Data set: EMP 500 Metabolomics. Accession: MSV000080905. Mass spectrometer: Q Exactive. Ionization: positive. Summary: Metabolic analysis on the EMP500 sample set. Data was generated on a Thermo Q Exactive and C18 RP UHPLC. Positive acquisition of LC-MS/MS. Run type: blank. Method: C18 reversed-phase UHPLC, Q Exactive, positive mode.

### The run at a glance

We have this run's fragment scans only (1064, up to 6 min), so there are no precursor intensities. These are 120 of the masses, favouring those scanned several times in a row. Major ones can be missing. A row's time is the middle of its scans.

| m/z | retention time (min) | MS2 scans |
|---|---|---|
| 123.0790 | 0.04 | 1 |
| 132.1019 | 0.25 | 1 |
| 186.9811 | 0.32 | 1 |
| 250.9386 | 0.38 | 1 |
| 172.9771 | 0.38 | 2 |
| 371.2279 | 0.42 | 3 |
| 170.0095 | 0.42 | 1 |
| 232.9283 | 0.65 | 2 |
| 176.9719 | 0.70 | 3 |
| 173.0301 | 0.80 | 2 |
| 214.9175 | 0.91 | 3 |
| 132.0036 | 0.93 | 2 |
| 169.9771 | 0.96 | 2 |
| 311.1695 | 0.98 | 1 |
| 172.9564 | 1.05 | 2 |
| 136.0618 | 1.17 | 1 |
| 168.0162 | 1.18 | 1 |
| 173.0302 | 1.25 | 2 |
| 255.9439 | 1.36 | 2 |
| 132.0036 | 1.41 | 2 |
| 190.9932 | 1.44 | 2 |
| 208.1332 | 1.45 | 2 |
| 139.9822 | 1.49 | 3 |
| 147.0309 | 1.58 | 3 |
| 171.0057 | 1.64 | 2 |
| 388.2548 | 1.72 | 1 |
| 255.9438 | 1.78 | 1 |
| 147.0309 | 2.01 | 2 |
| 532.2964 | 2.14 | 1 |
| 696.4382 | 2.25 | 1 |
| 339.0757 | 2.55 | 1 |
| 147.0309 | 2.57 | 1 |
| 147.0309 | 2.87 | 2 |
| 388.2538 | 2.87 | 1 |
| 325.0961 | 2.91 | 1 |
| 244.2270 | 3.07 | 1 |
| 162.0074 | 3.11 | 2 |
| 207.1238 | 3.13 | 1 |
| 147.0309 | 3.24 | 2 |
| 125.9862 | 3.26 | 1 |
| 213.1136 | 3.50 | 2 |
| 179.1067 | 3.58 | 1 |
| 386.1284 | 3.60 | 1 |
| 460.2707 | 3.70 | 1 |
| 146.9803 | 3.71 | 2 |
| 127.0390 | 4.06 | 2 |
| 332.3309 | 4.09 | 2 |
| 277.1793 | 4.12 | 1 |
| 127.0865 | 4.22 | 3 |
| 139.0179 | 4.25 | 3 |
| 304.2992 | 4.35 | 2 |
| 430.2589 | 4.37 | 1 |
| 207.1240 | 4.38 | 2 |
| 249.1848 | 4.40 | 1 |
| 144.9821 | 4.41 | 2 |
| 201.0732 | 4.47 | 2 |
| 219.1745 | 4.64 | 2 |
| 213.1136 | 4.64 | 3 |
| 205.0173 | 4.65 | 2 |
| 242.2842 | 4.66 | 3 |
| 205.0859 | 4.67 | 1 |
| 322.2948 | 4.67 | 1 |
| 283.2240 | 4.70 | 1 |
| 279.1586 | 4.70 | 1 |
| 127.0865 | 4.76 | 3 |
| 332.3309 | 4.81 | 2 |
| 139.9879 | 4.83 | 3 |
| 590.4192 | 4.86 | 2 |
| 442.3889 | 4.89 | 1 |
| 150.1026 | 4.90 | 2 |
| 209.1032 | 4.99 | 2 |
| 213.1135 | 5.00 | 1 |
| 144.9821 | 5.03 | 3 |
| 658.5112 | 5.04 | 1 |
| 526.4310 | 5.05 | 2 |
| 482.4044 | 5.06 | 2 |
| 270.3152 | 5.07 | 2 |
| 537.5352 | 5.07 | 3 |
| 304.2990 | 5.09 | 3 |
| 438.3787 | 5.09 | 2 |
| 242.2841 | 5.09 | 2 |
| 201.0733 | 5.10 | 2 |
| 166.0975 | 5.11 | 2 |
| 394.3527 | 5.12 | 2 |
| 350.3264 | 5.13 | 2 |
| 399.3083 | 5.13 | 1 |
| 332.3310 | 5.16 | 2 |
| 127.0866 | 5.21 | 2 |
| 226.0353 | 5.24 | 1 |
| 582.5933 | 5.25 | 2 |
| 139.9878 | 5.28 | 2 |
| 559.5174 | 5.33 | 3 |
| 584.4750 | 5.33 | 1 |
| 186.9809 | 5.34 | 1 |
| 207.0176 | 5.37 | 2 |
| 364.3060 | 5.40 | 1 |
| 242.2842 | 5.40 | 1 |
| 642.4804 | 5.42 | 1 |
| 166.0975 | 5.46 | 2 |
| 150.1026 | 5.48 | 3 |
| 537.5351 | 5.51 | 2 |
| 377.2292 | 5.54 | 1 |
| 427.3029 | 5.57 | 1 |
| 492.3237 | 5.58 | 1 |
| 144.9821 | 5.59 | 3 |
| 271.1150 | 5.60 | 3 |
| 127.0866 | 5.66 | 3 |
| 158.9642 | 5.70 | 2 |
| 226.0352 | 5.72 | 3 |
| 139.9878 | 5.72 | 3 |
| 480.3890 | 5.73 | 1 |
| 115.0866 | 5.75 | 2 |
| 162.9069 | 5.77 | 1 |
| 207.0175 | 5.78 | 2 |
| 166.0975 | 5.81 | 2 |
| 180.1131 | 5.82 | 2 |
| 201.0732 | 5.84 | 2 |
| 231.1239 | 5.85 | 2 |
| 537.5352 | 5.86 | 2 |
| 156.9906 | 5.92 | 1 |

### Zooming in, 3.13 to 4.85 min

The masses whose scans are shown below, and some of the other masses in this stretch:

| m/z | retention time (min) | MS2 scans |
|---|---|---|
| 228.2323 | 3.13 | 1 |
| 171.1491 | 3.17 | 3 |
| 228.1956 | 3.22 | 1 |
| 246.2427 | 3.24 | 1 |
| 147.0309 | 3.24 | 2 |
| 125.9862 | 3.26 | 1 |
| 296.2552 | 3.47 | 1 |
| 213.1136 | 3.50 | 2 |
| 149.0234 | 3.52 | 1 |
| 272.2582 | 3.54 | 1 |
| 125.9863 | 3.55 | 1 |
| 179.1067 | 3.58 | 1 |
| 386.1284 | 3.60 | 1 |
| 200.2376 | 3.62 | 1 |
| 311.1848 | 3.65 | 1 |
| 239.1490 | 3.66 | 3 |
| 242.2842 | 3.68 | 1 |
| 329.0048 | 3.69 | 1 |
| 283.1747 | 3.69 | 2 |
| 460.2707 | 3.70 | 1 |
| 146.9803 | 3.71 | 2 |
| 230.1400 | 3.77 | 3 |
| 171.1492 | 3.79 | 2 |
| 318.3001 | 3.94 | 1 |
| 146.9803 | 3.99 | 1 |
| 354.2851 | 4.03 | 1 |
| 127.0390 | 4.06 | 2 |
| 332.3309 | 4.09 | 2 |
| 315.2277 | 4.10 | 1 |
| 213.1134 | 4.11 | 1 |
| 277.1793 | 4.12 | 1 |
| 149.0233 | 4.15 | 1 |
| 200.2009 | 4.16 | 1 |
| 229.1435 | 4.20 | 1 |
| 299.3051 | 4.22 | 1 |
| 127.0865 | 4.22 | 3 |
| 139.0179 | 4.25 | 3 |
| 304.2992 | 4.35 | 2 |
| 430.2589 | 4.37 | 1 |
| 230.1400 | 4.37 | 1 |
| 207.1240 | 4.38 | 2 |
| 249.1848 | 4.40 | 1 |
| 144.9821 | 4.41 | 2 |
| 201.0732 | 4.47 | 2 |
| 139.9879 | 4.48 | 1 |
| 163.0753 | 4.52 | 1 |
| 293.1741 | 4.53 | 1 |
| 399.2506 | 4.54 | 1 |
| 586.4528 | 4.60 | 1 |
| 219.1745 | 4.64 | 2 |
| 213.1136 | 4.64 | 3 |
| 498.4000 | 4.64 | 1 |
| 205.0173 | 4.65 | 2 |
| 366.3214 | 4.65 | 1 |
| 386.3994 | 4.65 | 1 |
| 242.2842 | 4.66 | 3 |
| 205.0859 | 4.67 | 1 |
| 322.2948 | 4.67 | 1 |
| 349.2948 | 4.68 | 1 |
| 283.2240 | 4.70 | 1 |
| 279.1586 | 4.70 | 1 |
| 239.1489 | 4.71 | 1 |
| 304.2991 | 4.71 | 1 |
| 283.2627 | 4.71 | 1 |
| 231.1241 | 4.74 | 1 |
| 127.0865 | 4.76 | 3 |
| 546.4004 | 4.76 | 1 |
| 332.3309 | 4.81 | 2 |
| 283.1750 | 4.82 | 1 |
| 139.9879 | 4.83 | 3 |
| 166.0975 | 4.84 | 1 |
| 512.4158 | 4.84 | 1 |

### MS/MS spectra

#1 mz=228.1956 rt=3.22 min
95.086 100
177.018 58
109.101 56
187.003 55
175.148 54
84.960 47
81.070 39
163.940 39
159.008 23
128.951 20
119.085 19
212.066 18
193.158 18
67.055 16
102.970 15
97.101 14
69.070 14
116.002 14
Ion formula C13H26NO2+; adduct and structure open. (p = 1.00).
Fragment ions: 67.055 C5H7+; 69.070 C5H9+; 81.070 C6H9+; 95.086 C7H11+; 97.101 C7H13+; 109.101 C8H13+; 119.085 C9H11+; 175.148 C13H19+; 193.158 C13H21O+

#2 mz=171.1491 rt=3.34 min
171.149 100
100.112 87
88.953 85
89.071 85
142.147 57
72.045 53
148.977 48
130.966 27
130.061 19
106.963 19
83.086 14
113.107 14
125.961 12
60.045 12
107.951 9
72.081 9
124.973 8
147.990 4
Ion C9H19N2O+, likely [M+H]+ of C9H18N2O; structure open. (p = 0.90).
Candidates for C9H18N2O [M+H]+, with the chance of each: 3-Cyclohexyl-1,1-dimethylurea, CN(C)C(=O)NC1CCCCC1, p=0.33; 1-Cyclohexyl-3-ethylurea, CCNC(=O)NC1CCCCC1, p=0.04; none of these, p=0.63
Fragment ions: 60.045 C2H6NO+; 72.045 C3H6NO+; 72.081 C4H10N+; 83.086 C6H11+; 89.071 C3H9N2O+; 100.112 C6H14N+; 113.107 C6H13N2+; 171.149 precursor

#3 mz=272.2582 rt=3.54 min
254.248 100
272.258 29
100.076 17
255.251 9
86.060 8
Ion C16H34NO2+, likely [M+H]+ of C16H33NO2; structure open. (p = 0.81).
Candidates for C16H33NO2 [M+H]+, with the chance of each: CCCCCCCCCCCCN1CCOC(O)C1 (in silico), p=0.11; none of these, p=0.89
Fragment ions: 86.060 C4H8NO+; 100.076 C5H10NO+; 254.248 C16H32NO+; 272.258 precursor

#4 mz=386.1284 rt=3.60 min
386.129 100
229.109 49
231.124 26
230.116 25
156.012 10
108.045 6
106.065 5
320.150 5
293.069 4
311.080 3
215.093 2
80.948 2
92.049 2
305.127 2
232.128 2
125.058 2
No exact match. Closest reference: Sulfapyrazole, Cc1cc(NS(=O)(=O)c2ccc(N)cc2)n(-c2ccccc2)n1 ([M+H]+ 329.1067), shifted by +57.0215 (+C2H3NO). Likely C18H19N5O3S, observed as [M+H]+. The link is tentative.
Fragment ions: 92.049 C6H6N+; 106.065 C7H8N+; 108.045 C6H6NO+; 156.012 C6H6NO2S+; 215.093 C11H11N4O+; 229.109 C12H13N4O+; 231.124 C12H15N4O+; 293.069 C12H13N4O3S+; 386.129 precursor

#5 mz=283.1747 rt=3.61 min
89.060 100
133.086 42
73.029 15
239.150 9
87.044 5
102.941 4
Ion formula C12H27O7+; adduct and structure open. (p = 1.00). Class: Organooxygen compounds.
Fragment ions: 73.029 C3H5O2+; 87.044 C4H7O2+; 89.060 C4H9O2+; 133.086 C6H13O3+; 239.150 C10H23O6+

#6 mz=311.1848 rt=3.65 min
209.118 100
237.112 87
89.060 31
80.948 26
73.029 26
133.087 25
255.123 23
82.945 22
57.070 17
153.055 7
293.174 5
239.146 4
Tentative composition C17H27O5+. Another ion of the same compound would help confirm this. (p = 0.83).
Fragment ions: 57.070 C4H9+; 73.029 C3H5O2+; 153.055 C8H9O3+; 209.118 C12H17O3+; 237.112 C13H17O4+; 255.123 C13H19O5+; 293.174 C17H25O4+

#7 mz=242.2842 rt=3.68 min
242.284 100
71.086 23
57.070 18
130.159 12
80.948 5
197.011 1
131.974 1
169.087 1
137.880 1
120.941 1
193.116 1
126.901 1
Ion formula C16H36N+; adduct and structure open. (p = 1.00). Class: Organonitrogen compounds.
Fragment ions: 57.070 C4H9+; 71.086 C5H11+; 130.159 C8H20N+; 242.284 precursor

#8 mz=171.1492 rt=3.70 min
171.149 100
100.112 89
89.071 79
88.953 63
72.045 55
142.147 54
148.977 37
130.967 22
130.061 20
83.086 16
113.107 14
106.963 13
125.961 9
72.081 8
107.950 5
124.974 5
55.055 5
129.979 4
Ion C9H19N2O+, likely [M+H]+ of C9H18N2O; structure open. (p = 0.90).
Candidates for C9H18N2O [M+H]+, with the chance of each: 3-Cyclohexyl-1,1-dimethylurea, CN(C)C(=O)NC1CCCCC1, p=0.33; 1-Cyclohexyl-3-ethylurea, CCNC(=O)NC1CCCCC1, p=0.04; none of these, p=0.63
Fragment ions: 55.055 C4H7+; 72.045 C3H6NO+; 72.081 C4H10N+; 83.086 C6H11+; 89.071 C3H9N2O+; 100.112 C6H14N+; 113.107 C6H13N2+; 171.149 precursor

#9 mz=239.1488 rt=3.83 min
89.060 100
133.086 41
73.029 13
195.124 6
Ion formula C10H23O6+; adduct and structure open. (p = 1.00). Class: Organooxygen compounds. Possibly formed in the source.
Fragment ions: 73.029 C3H5O2+; 89.060 C4H9O2+; 133.086 C6H13O3+; 195.124 C8H19O5+

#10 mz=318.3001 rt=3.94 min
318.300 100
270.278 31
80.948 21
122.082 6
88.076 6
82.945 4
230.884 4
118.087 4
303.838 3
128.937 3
Ion formula C18H40NO3+; adduct and structure open. (p = 0.99).
Candidates for C18H39NO3 [M+H]+, with the chance of each: N,N-bis(2-hydroxyethyl)tetradecan-1-amine oxide, CCCCCCCCCCCCCC[N+]([O-])(CCO)CCO, p=0.26; none of these, p=0.74
Fragment ions: 88.076 C4H10NO+; 118.087 C5H12NO2+; 122.082 C4H12NO3+; 270.278 C17H36NO+; 318.300 precursor

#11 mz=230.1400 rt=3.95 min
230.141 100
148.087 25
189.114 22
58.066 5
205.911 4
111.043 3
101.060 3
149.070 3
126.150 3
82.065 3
Ion formula C12H16N5+; adduct and structure open. (p = 1.00). Class: Diazines.
Fragment ions: 58.066 C3H8N+; 82.065 C5H8N+; 148.087 C8H10N3+; 149.070 C6H7N5+•; 189.114 C10H13N4+; 230.141 precursor

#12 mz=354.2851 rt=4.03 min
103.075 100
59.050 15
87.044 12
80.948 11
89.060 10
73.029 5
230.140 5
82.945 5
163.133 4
Ion C17H40NO6+, likely [M+NH4]+ of C17H36O6; structure open. (p = 0.91). Class: Organooxygen compounds.
Candidates for C17H36O6 [M+NH4]+, with the chance of each: CCCCOCCOCCOCOCCOCCOCCCC, p=0.42; none of these, p=0.58
Fragment ions: 59.050 C3H7O+; 73.029 C3H5O2+; 87.044 C4H7O2+; 89.060 C4H9O2+; 103.075 C5H11O2+; 163.133 C8H19O3+

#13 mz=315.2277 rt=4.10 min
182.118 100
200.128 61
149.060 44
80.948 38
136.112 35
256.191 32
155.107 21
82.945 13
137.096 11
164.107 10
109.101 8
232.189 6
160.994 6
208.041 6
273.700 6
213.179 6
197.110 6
Ion formula C16H31N2O4+; adduct and structure open. (p = 1.00).
Fragment ions: 109.101 C8H13+; 136.112 C9H14N+; 137.096 C9H13O+; 149.060 C9H9O2+; 155.107 C9H15O2+; 164.107 C10H14NO+; 182.118 C10H16NO2+; 200.128 C10H18NO3+; 256.191 C14H26NO3+

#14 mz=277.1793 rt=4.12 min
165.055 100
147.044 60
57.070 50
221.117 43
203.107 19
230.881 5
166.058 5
Ion formula C17H25O3+; adduct and structure open. (p = 1.00). Class: Cinnamic acids and derivatives.
Fragment ions: 57.070 C4H9+; 147.044 C9H7O2+; 165.055 C9H9O3+; 203.107 C13H15O2+; 221.117 C13H17O3+

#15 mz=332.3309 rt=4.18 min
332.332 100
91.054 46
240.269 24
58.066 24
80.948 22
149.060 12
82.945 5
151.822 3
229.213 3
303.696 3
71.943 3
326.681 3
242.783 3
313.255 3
[M]+ of C23H42N: Benzyl-dimethyl-tetradecylammonium, CCCCCCCCCCCCCC[N+](C)(C)Cc1ccccc1, or an isomer much like it. (p = 0.96). Class: Benzene and substituted derivatives.
Candidates for C23H42N [M]+, with the chance of each: Benzyl-dimethyl-tetradecylammonium, CCCCCCCCCCCCCC[N+](C)(C)Cc1ccccc1, p=0.48; none of these, p=0.52
Fragment ions: 58.066 C3H8N+; 91.054 C7H7+; 240.269 C16H34N+; 332.332 precursor

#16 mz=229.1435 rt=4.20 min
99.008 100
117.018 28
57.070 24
Ion C12H21O4+, likely [M+H]+ of C12H20O4; structure open. (p = 0.99). Class: Fatty Acyls.
Fragment ions: 57.070 C4H9+; 99.008 C4H3O3+; 117.018 C4H5O4+

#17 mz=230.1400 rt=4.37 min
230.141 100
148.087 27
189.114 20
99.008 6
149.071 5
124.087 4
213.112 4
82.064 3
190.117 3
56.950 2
Ion formula C12H16N5+; adduct and structure open. (p = 1.00). Class: Diazines.
Fragment ions: 82.064 C5H8N+; 124.087 C6H10N3+; 148.087 C8H10N3+; 189.114 C10H13N4+; 230.141 precursor

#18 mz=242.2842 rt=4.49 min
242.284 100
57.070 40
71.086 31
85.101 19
Ion formula C16H36N+; adduct and structure open. (p = 1.00). Class: Organonitrogen compounds.
Fragment ions: 57.070 C4H9+; 71.086 C5H11+; 85.101 C6H13+; 242.284 precursor

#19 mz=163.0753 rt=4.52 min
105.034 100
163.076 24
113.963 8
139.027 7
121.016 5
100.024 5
Ion formula C10H11O2+; adduct and structure open. (p = 0.94).
Fragment ions: 105.034 C7H5O+; 163.076 precursor

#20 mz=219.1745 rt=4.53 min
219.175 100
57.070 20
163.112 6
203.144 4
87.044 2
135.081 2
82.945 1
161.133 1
Ion C15H23O+, likely [M+H]+ of C15H22O; structure open. (p = 0.95).
Candidates, with the chance of each: 3,5-Di-tert-butylbenzaldehyde, CC(C)(C)c1cc(C=O)cc(C(C)(C)C)c1 as [M+H]+, p=0.35; 3,5-Di-tert-butyl-4-hydroxybenzyl alcohol, CC(C)(C)c1cc(CO)cc(C(C)(C)C)c1O as [M+H-H2O]+, p=0.08; none of these, p=0.57
Fragment ions: 57.070 C4H9+; 135.081 C9H11O+; 161.133 C12H17+; 163.112 C11H15O+; 203.144 C14H19O+; 219.175 precursor

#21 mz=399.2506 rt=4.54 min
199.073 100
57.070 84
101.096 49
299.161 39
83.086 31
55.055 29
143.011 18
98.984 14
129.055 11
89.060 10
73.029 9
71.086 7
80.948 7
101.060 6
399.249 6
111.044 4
Tri(butoxyethyl)phosphate, CCCCOCCOP(=O)(OCCOCCCC)OCCOCCCC; C18H39O7P, [M+H]+. No standard was run. (p = 0.95). Class: Organic phosphoric acids and derivatives.
Candidates for C18H39O7P [M+H]+, with the chance of each: Tri(butoxyethyl)phosphate, CCCCOCCOP(=O)(OCCOCCCC)OCCOCCCC, p=0.95; none of these, p=0.05
Fragment ions: 55.055 C4H7+; 57.070 C4H9+ (piece *CCCC); 71.086 C5H11+; 73.029 C3H5O2+; 83.086 C6H11+; 89.060 C4H9O2+; 98.984 H4O4P+; 101.060 C5H9O2+; 101.096 C6H13O+ (piece *CCOCCCC); 111.044 C6H7O2+; 129.055 C6H9O3+; 143.011 C2H8O5P+; 199.073 C6H16O5P+; 299.161 C12H28O6P+ (piece *OP(=O)(OCCOCCCC)OCCOCCCC); 399.249 precursor

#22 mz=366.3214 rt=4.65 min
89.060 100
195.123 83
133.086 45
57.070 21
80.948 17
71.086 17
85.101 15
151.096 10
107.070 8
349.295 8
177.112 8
Ion C19H44NO5+, likely [M+NH4]+ of C19H40O5; structure open. (p = 0.97). Class: Organooxygen compounds.
Candidates for C19H40O5 [M+NH4]+, with the chance of each: 2-[2-[2-(2-undecoxyethoxy)ethoxy]ethoxy]ethanol, CCCCCCCCCCCOCCOCCOCCOCCO, p=0.49; none of these, p=0.51
Fragment ions: 57.070 C4H9+; 71.086 C5H11+; 85.101 C6H13+; 107.070 C4H11O3+; 151.096 C6H15O4+; 195.123 C8H19O5+; 349.295 C19H41O5+

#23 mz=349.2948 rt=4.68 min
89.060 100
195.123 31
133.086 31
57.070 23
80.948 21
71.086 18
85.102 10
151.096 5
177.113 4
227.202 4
Elutes with scan 22, and the two masses fit one molecule, C19H40O5, as [M+NH4]+ there and [M+H]+ here. Likely 2-[2-[2-(2-undecoxyethoxy)ethoxy]ethoxy]ethanol, CCCCCCCCCCCOCCOCCOCCOCCO or a close isomer (C19H40O5, [M+H]+). (p = 0.71). Class: Organooxygen compounds.
Fragment ions: 57.070 C4H9+; 71.086 C5H11+; 85.102 C6H13+; 151.096 C6H15O4+; 195.123 C8H19O5+

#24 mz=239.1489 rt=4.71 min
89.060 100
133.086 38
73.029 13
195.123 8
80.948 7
Ion formula C10H23O6+; adduct and structure open. (p = 0.99). Class: Organooxygen compounds. Possibly formed in the source.
Fragment ions: 73.029 C3H5O2+; 89.060 C4H9O2+; 133.086 C6H13O3+; 195.123 C8H19O5+

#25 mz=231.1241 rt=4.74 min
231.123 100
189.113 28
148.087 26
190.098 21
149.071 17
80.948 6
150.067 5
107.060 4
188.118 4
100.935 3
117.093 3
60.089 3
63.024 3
Ion formula C12H15N4O+; adduct and structure open. (p = 1.00).
Fragment ions: 107.060 C6H7N2+; 148.087 C8H10N3+; 149.071 C8H9N2O+; 150.067 C7H8N3O+; 188.118 C11H14N3+; 189.113 C10H13N4+; 190.098 C10H12N3O+; 231.123 precursor

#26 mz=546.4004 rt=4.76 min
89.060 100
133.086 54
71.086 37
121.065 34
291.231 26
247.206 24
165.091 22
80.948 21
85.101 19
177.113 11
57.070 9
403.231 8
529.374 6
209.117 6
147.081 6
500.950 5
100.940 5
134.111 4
Level 3: related to the [M+NH4]+ ion of Nonoxynol-9, CCCCCCCCCc1ccc(OCCOCCOCCOCCOCCOCCOCCOCCOCCO)cc1, with -C4H8O2 (-88.0524 Da). That gives C29H52O8 ([M+NH4]+). Treat the relationship as a lead only.
Fragment ions: 57.070 C4H9+; 71.086 C5H11+; 85.101 C6H13+; 121.065 C8H9O+; 147.081 C10H11O+; 165.091 C10H13O2+; 209.117 C12H17O3+; 247.206 C17H27O+; 291.231 C19H31O2+; 403.231 C20H35O8+; 529.374 C29H53O8+

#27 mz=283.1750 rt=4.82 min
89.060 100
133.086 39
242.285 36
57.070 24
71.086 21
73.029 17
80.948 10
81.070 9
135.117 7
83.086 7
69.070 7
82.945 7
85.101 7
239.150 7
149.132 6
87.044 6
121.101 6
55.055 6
Ion formula C12H27O7+; adduct and structure open. (p = 1.00). Class: Organooxygen compounds. Possibly formed in the source.
Fragment ions: 55.055 C4H7+; 57.070 C4H9+; 69.070 C5H9+; 71.086 C5H11+; 73.029 C3H5O2+; 81.070 C6H9+; 83.086 C6H11+; 85.101 C6H13+; 87.044 C4H7O2+; 89.060 C4H9O2+; 121.101 C9H13+; 133.086 C6H13O3+; 135.117 C10H15+; 149.132 C11H17+; 239.150 C10H23O6+

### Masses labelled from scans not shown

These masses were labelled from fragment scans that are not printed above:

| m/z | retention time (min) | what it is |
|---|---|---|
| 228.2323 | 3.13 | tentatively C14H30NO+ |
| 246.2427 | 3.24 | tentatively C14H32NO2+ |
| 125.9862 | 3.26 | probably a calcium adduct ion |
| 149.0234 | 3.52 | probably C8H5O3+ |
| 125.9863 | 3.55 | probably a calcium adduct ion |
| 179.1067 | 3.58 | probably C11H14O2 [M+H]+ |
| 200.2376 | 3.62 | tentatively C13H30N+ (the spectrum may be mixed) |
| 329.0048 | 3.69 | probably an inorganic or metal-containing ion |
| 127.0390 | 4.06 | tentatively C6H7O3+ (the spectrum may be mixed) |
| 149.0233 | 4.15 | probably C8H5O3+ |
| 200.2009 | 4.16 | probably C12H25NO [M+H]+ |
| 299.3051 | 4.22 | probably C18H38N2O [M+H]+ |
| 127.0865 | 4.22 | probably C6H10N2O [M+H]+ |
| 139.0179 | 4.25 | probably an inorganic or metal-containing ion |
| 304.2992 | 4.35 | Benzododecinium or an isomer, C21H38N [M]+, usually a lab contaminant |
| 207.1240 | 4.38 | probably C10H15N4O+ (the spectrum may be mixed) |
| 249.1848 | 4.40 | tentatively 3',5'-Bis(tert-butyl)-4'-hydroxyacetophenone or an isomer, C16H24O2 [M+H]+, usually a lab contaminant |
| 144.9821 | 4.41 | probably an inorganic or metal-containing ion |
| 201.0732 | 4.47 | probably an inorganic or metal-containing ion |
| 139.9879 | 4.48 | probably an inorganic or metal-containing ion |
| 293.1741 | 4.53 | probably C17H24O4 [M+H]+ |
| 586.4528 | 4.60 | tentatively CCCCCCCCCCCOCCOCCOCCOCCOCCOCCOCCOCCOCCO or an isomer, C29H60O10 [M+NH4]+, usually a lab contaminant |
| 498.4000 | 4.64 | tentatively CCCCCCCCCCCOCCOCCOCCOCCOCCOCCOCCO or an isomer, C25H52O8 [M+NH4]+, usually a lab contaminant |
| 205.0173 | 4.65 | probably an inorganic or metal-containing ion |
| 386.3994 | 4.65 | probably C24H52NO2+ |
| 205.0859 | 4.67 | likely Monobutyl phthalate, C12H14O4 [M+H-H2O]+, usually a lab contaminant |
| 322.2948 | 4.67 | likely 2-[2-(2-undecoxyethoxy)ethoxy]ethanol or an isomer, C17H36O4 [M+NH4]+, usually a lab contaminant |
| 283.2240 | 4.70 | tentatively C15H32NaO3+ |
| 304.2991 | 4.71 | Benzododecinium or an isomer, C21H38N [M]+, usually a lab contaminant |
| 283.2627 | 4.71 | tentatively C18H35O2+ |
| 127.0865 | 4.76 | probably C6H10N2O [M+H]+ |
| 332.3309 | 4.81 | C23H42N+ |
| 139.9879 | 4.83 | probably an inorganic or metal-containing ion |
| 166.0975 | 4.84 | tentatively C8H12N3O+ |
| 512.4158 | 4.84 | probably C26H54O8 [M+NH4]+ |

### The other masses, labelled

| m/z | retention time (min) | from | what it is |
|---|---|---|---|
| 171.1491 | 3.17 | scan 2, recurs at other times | probably C9H18N2O [M+H]+ (perhaps background, or a peak's tail) |
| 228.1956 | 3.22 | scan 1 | C13H26NO2+ |
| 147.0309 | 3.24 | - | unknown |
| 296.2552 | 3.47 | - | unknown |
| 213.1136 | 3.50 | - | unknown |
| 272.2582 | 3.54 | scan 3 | probably C16H33NO2 [M+H]+ |
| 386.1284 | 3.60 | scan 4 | probably C18H19N5O3S [M+H]+ |
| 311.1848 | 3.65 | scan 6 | tentatively C17H27O5+ |
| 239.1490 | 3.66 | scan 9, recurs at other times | C10H23O6+ (perhaps background, or a peak's tail) |
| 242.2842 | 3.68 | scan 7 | C16H36N+ |
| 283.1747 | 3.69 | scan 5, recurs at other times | C12H27O7+ (perhaps background, or a peak's tail) |
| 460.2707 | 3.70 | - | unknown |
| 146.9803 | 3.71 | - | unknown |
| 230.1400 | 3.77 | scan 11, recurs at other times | C12H16N5+ (perhaps background, or a peak's tail) |
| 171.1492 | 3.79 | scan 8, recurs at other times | probably C9H18N2O [M+H]+ (perhaps background, or a peak's tail) |
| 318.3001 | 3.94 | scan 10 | C18H40NO3+ |
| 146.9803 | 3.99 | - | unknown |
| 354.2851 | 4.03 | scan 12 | probably C17H36O6 [M+NH4]+ |
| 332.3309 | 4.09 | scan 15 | Benzyl-dimethyl-tetradecylammonium or an isomer, C23H42N [M]+, usually a lab contaminant |
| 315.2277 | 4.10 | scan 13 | C16H31N2O4+ |
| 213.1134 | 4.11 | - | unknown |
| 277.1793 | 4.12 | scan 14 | C17H25O3+ |
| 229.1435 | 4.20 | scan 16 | probably C12H20O4 [M+H]+ |
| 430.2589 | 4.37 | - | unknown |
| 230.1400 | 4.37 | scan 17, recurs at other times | C12H16N5+ (perhaps background, or a peak's tail) |
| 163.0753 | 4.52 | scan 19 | C10H11O2+ |
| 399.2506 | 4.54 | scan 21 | Tri(butoxyethyl)phosphate, C18H39O7P [M+H]+, usually a lab contaminant |
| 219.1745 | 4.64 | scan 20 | probably C15H22O [M+H]+ |
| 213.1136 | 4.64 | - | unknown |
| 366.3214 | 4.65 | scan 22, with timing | probably [M+NH4]+ of the molecule that gives 349.2948 (C19H40O5), usually a lab contaminant |
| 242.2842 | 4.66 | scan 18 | C16H36N+ |
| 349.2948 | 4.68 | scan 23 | likely 2-[2-[2-(2-undecoxyethoxy)ethoxy]ethoxy]ethanol or an isomer, C19H40O5 [M+H]+, usually a lab contaminant |
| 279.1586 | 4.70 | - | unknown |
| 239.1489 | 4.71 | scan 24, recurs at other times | C10H23O6+ (perhaps background, or a peak's tail) |
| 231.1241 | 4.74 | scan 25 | C12H15N4O+ |
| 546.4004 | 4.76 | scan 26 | probably C29H52O8 [M+NH4]+ |
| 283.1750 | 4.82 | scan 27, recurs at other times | C12H27O7+ (perhaps background, or a peak's tail) |

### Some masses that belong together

- At 4.68 min, 2 masses probably come from one molecule, likely 2-[2-[2-(2-undecoxyethoxy)ethoxy]ethoxy]ethanol or an isomer (C19H40O5), usually a lab contaminant: 349.2948 [M+H]+ and 366.3214 [M+NH4]+.